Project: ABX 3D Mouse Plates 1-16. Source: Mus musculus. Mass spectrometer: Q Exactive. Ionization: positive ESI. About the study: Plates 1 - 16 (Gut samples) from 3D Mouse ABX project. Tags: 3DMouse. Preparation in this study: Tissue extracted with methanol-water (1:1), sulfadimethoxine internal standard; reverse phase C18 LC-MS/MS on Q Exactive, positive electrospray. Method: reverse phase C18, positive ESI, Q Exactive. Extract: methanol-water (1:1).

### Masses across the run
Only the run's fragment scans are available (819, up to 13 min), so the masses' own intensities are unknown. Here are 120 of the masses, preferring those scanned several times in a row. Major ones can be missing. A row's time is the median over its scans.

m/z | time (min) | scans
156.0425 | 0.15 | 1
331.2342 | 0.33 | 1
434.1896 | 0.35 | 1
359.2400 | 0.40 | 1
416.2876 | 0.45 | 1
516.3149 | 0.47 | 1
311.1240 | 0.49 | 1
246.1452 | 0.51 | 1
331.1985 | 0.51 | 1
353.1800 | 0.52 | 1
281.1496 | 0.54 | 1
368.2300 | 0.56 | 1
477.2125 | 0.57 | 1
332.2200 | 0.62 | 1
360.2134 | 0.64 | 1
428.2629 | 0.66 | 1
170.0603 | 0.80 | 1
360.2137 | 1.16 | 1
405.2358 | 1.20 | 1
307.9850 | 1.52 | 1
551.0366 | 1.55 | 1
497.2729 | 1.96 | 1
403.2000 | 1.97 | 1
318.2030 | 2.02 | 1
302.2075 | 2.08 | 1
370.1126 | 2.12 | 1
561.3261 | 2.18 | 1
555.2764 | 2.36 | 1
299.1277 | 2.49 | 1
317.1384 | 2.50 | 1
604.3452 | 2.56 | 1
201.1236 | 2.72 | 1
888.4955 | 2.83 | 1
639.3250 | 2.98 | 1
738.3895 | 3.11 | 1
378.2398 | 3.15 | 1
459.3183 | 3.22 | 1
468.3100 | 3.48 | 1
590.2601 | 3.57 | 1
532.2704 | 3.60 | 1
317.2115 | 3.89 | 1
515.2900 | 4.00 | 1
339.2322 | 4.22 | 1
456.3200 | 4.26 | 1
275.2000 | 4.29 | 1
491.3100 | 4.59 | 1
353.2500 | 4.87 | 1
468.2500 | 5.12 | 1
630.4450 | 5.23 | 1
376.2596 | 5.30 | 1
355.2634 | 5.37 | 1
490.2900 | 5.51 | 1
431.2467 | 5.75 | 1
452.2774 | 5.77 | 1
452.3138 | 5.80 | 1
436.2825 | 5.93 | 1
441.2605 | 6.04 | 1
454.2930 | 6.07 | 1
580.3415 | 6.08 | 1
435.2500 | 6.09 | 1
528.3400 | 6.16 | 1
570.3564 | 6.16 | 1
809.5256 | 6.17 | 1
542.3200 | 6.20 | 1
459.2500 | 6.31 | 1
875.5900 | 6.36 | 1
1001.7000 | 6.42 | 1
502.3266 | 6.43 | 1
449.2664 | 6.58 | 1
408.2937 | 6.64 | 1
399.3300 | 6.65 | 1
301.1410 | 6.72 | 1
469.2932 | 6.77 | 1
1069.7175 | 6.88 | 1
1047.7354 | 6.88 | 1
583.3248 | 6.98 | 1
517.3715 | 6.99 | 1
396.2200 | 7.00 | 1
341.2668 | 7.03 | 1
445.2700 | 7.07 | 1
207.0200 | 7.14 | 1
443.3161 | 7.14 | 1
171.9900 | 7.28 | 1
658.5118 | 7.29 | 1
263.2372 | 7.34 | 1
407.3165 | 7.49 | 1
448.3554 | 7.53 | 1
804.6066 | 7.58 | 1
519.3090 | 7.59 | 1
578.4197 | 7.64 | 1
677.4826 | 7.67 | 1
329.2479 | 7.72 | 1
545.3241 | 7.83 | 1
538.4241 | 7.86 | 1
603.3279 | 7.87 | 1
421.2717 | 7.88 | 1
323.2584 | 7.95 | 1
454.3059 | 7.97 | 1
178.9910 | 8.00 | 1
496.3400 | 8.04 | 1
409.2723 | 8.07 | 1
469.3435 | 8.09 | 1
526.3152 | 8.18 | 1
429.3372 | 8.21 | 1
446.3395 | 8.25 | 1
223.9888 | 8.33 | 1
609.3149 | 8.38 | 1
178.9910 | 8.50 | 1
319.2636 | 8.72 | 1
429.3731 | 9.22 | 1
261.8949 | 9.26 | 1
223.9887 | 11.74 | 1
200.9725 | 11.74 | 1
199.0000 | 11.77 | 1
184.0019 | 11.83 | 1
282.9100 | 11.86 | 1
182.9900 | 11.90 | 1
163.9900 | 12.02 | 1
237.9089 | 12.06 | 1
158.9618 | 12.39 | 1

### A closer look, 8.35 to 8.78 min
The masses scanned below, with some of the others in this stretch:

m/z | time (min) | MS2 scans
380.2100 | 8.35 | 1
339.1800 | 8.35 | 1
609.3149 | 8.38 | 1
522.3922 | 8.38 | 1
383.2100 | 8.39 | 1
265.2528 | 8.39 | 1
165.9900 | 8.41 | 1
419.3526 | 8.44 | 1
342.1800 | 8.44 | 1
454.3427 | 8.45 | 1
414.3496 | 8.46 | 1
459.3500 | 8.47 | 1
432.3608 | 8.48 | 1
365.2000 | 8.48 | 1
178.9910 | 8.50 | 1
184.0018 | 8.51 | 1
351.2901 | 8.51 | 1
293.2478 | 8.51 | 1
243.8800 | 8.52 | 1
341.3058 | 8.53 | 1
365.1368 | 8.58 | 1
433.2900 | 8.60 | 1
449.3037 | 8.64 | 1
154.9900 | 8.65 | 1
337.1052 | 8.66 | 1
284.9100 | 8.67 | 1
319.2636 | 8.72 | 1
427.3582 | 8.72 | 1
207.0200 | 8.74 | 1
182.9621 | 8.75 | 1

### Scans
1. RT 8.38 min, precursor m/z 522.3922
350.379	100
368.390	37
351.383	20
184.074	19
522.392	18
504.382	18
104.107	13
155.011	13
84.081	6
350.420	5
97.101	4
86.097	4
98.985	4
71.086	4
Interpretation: A weak lead: LPE O-22:1, C27H56NO6P, [M+H]+.
Fragment ions:
522.392: C27H57NO6P+ precursor
504.382: C27H55NO5P+ (H2O lost)
368.390: C24H50NO+
350.379: C24H48N+
184.074: C5H15NO4P+
155.011: C3H8O5P+
104.107: C5H14NO+
98.985: H4O4P+
97.101: C7H13+
86.097: C5H12N+
84.081: C5H10N+

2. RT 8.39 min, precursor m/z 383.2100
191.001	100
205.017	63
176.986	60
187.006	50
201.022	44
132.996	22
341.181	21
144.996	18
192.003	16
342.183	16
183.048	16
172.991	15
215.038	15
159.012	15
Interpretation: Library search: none. Formula candidates: C17H35O7S+ 0.62. Top candidate: [M+H]+ of C17H34O7S. If C17H35O7S+: peaks explained: 205.017 C7H9O5S+, 201.022 C8H9O4S+, 191.001 C6H7O5S+, 187.006 C7H7O4S+, 183.048 C9H11O2S+, 176.986 C5H5O5S+, 172.991 C6H5O4S+, 159.012 C6H7O3S+, 144.996 C5H5O3S+, 132.996 C4H5O3S+.

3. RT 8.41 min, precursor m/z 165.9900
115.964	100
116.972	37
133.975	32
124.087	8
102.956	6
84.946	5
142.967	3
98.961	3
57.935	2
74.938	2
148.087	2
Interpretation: Likely inorganic or metal-containing ion.

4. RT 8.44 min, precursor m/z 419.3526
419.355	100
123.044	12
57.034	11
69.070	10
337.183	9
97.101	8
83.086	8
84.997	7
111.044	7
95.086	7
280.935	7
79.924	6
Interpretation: Tentative composition C27H47O3+.
Fragment ions:
419.355: C27H47O3+ precursor
123.044: C7H7O2+
111.044: C6H7O2+
97.101: C7H13+
95.086: C7H11+
83.086: C6H11+
69.070: C5H9+
57.034: C3H5O+
Possible structures for C27H46O3 [M+H]+ (probability):
(3-hydroxy-3,7,11,15-tetramethylhexadecyl) benzoate, CC(C)CCCC(C)CCCC(C)CCCC(C)(O)CCOC(=O)c1ccccc1, p=0.06
O=C(OCCCCCCCCCCCCCCCCCCCCO)c1ccccc1 (in silico), p=0.04
none of these, p=0.90

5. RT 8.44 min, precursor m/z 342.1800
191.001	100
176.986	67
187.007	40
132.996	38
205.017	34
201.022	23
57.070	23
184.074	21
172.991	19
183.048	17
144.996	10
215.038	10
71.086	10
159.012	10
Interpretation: Probably not a sample metabolite as such: calcium adduct ion, CaC13H31N2O4Na+.

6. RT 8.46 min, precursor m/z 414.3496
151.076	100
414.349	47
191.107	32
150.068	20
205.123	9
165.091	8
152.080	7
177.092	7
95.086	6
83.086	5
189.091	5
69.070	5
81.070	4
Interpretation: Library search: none. Formula candidates: C24H49NO2P+ 0.23. Small ions: 95.086 C7H11+, 83.086 C6H11+.

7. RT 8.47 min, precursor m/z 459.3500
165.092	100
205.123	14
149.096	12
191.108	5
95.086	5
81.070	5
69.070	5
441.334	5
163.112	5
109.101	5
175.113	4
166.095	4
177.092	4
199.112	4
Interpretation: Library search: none. Formula candidates: C26H51O4S+ 0.16. Small ions: 163.112 C11H15O+, 149.096 C10H13O+, 95.086 C7H11+, 81.070 C6H9+, 69.070 C5H9+.

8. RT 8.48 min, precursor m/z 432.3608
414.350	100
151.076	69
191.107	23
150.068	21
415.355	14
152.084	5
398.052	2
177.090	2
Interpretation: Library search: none. Formula candidates: C24H51NO3P+ 0.27. Neutral losses: H2O to 414.350. Small ions: 151.076 C9H11O2+.

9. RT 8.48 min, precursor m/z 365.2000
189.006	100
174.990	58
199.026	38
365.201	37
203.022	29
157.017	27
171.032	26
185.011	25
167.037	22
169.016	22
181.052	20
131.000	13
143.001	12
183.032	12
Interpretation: Likely metal adduct ion.

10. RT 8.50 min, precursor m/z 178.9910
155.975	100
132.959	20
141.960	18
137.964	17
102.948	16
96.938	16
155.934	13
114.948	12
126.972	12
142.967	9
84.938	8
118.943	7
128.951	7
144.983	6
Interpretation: Likely inorganic or metal-containing ion.

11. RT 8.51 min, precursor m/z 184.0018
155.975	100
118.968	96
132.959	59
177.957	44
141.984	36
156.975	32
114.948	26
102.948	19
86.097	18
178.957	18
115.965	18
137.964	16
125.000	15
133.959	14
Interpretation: Likely inorganic or metal-containing ion.

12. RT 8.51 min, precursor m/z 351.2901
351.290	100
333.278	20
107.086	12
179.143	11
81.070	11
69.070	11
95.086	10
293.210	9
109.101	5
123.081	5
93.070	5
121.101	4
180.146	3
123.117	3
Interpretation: The ion is C22H39O3+.
Fragment ions:
351.290: C22H39O3+ precursor
179.143: C12H19O+
123.117: C9H15+
123.081: C8H11O+
121.101: C9H13+
109.101: C8H13+
107.086: C8H11+
95.086: C7H11+
93.070: C7H9+
81.070: C6H9+
69.070: C5H9+

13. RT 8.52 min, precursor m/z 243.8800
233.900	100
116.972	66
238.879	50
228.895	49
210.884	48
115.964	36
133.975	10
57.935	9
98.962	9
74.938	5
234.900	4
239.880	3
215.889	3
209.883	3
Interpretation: Likely inorganic or metal-containing ion.

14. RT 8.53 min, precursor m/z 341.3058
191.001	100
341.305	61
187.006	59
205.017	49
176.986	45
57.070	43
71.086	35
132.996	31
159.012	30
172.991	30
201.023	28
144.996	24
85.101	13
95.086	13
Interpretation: The ion is C21H41O3+. A better scan would help confirm this. Some main peaks are unassigned, so the spectrum may be mixed.

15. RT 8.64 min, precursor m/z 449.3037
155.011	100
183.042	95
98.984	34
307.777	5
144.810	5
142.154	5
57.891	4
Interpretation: Tentative composition C23H46O6P+. A better scan would help confirm this.
Fragment ions:
183.042: C5H12O5P+
155.011: C3H8O5P+
98.984: H4O4P+

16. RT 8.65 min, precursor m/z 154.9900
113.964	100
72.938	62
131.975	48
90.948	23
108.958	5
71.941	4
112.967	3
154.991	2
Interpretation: Likely inorganic or metal-containing ion.

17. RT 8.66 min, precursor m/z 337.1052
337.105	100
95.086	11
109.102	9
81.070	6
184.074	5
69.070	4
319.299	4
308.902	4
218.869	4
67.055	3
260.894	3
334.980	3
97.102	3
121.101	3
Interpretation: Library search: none. Formula candidates: C13H22O8P+ 0.32; C18H18NaO5+ 0.09. Small ions: 121.101 C9H13+, 109.102 C8H13+, 97.102 C7H13+, 95.086 C7H11+, 81.070 C6H9+, 69.070 C5H9+, 67.055 C5H7+.

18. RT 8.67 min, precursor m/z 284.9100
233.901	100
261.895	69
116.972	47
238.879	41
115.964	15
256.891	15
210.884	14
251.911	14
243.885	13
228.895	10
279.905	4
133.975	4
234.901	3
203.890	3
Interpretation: Likely inorganic or metal-containing ion.

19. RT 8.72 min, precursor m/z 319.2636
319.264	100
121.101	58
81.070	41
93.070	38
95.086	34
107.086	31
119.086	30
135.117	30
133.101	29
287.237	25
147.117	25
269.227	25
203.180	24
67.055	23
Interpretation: A weak lead: FA 20:3;O methyl ester, C21H36O3, [M+H-H2O]+.
Fragment ions:
319.264: C21H35O2+ precursor
287.237: C20H31O+ (CH4O lost)
269.227: C20H29+
203.180: C15H23+
147.117: C11H15+
135.117: C10H15+
133.101: C10H13+
121.101: C9H13+
119.086: C9H11+
107.086: C8H11+
95.086: C7H11+
93.070: C7H9+
81.070: C6H9+
67.055: C5H7+

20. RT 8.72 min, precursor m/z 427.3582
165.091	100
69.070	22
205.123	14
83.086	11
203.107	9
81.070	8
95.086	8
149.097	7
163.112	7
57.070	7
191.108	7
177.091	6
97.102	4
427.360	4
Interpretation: Ion C29H47O2+, likely [M+H]+ of C29H46O2; structure open.
Fragment ions:
427.360: C29H47O2+ precursor
205.123: C13H17O2+
203.107: C13H15O2+
191.108: C12H15O2+
177.091: C11H13O2+
165.091: C10H13O2+
163.112: C11H15O+
149.097: C10H13O+
95.086: C7H11+
83.086: C6H11+
81.070: C6H9+
69.070: C5H9+
57.070: C4H9+
Possible structures for C29H46O2 [M+H]+ (probability):
CC(C)=CCCC(C)=CCCC(C)CCCC1(C)CCc2c(C)c(O)c(C)c(C)c2O1, p=0.49
none of these, p=0.51

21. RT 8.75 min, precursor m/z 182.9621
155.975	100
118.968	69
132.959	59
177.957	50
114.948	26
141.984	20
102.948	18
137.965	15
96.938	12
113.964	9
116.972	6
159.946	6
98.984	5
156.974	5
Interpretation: Likely inorganic or metal-containing ion.

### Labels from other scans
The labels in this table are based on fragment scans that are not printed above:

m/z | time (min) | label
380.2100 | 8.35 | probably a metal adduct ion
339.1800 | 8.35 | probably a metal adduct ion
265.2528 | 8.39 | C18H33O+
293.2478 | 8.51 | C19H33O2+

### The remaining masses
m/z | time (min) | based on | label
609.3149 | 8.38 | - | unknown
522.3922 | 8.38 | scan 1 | tentatively LPE O-22:1, C27H56NO6P [M+H]+
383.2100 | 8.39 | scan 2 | unknown
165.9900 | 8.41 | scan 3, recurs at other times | probably an inorganic or metal-containing ion (perhaps background, or a peak's tail)
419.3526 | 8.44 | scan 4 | tentatively C27H47O3+
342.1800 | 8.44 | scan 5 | probably a calcium adduct ion
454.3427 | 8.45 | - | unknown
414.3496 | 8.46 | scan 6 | unknown
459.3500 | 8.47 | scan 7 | unknown
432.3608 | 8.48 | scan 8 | unknown
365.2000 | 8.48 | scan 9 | probably a metal adduct ion
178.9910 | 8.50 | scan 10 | probably an inorganic or metal-containing ion
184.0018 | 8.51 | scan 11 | probably an inorganic or metal-containing ion
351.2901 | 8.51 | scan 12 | C22H39O3+
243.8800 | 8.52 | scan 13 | probably an inorganic or metal-containing ion
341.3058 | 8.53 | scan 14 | probably C21H41O3+ (the spectrum may be mixed)
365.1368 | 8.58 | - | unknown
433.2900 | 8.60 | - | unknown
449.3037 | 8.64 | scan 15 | tentatively C23H46O6P+
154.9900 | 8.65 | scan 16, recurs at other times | probably an inorganic or metal-containing ion (perhaps background, or a peak's tail)
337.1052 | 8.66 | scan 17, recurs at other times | unknown (perhaps background, or a peak's tail)
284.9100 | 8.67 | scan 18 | probably an inorganic or metal-containing ion
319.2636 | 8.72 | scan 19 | tentatively FA 20:3;O methyl ester, C21H36O3 [M+H-H2O]+
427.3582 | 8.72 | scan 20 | probably C29H46O2 [M+H]+
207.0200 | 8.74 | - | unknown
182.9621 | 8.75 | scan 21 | probably an inorganic or metal-containing ion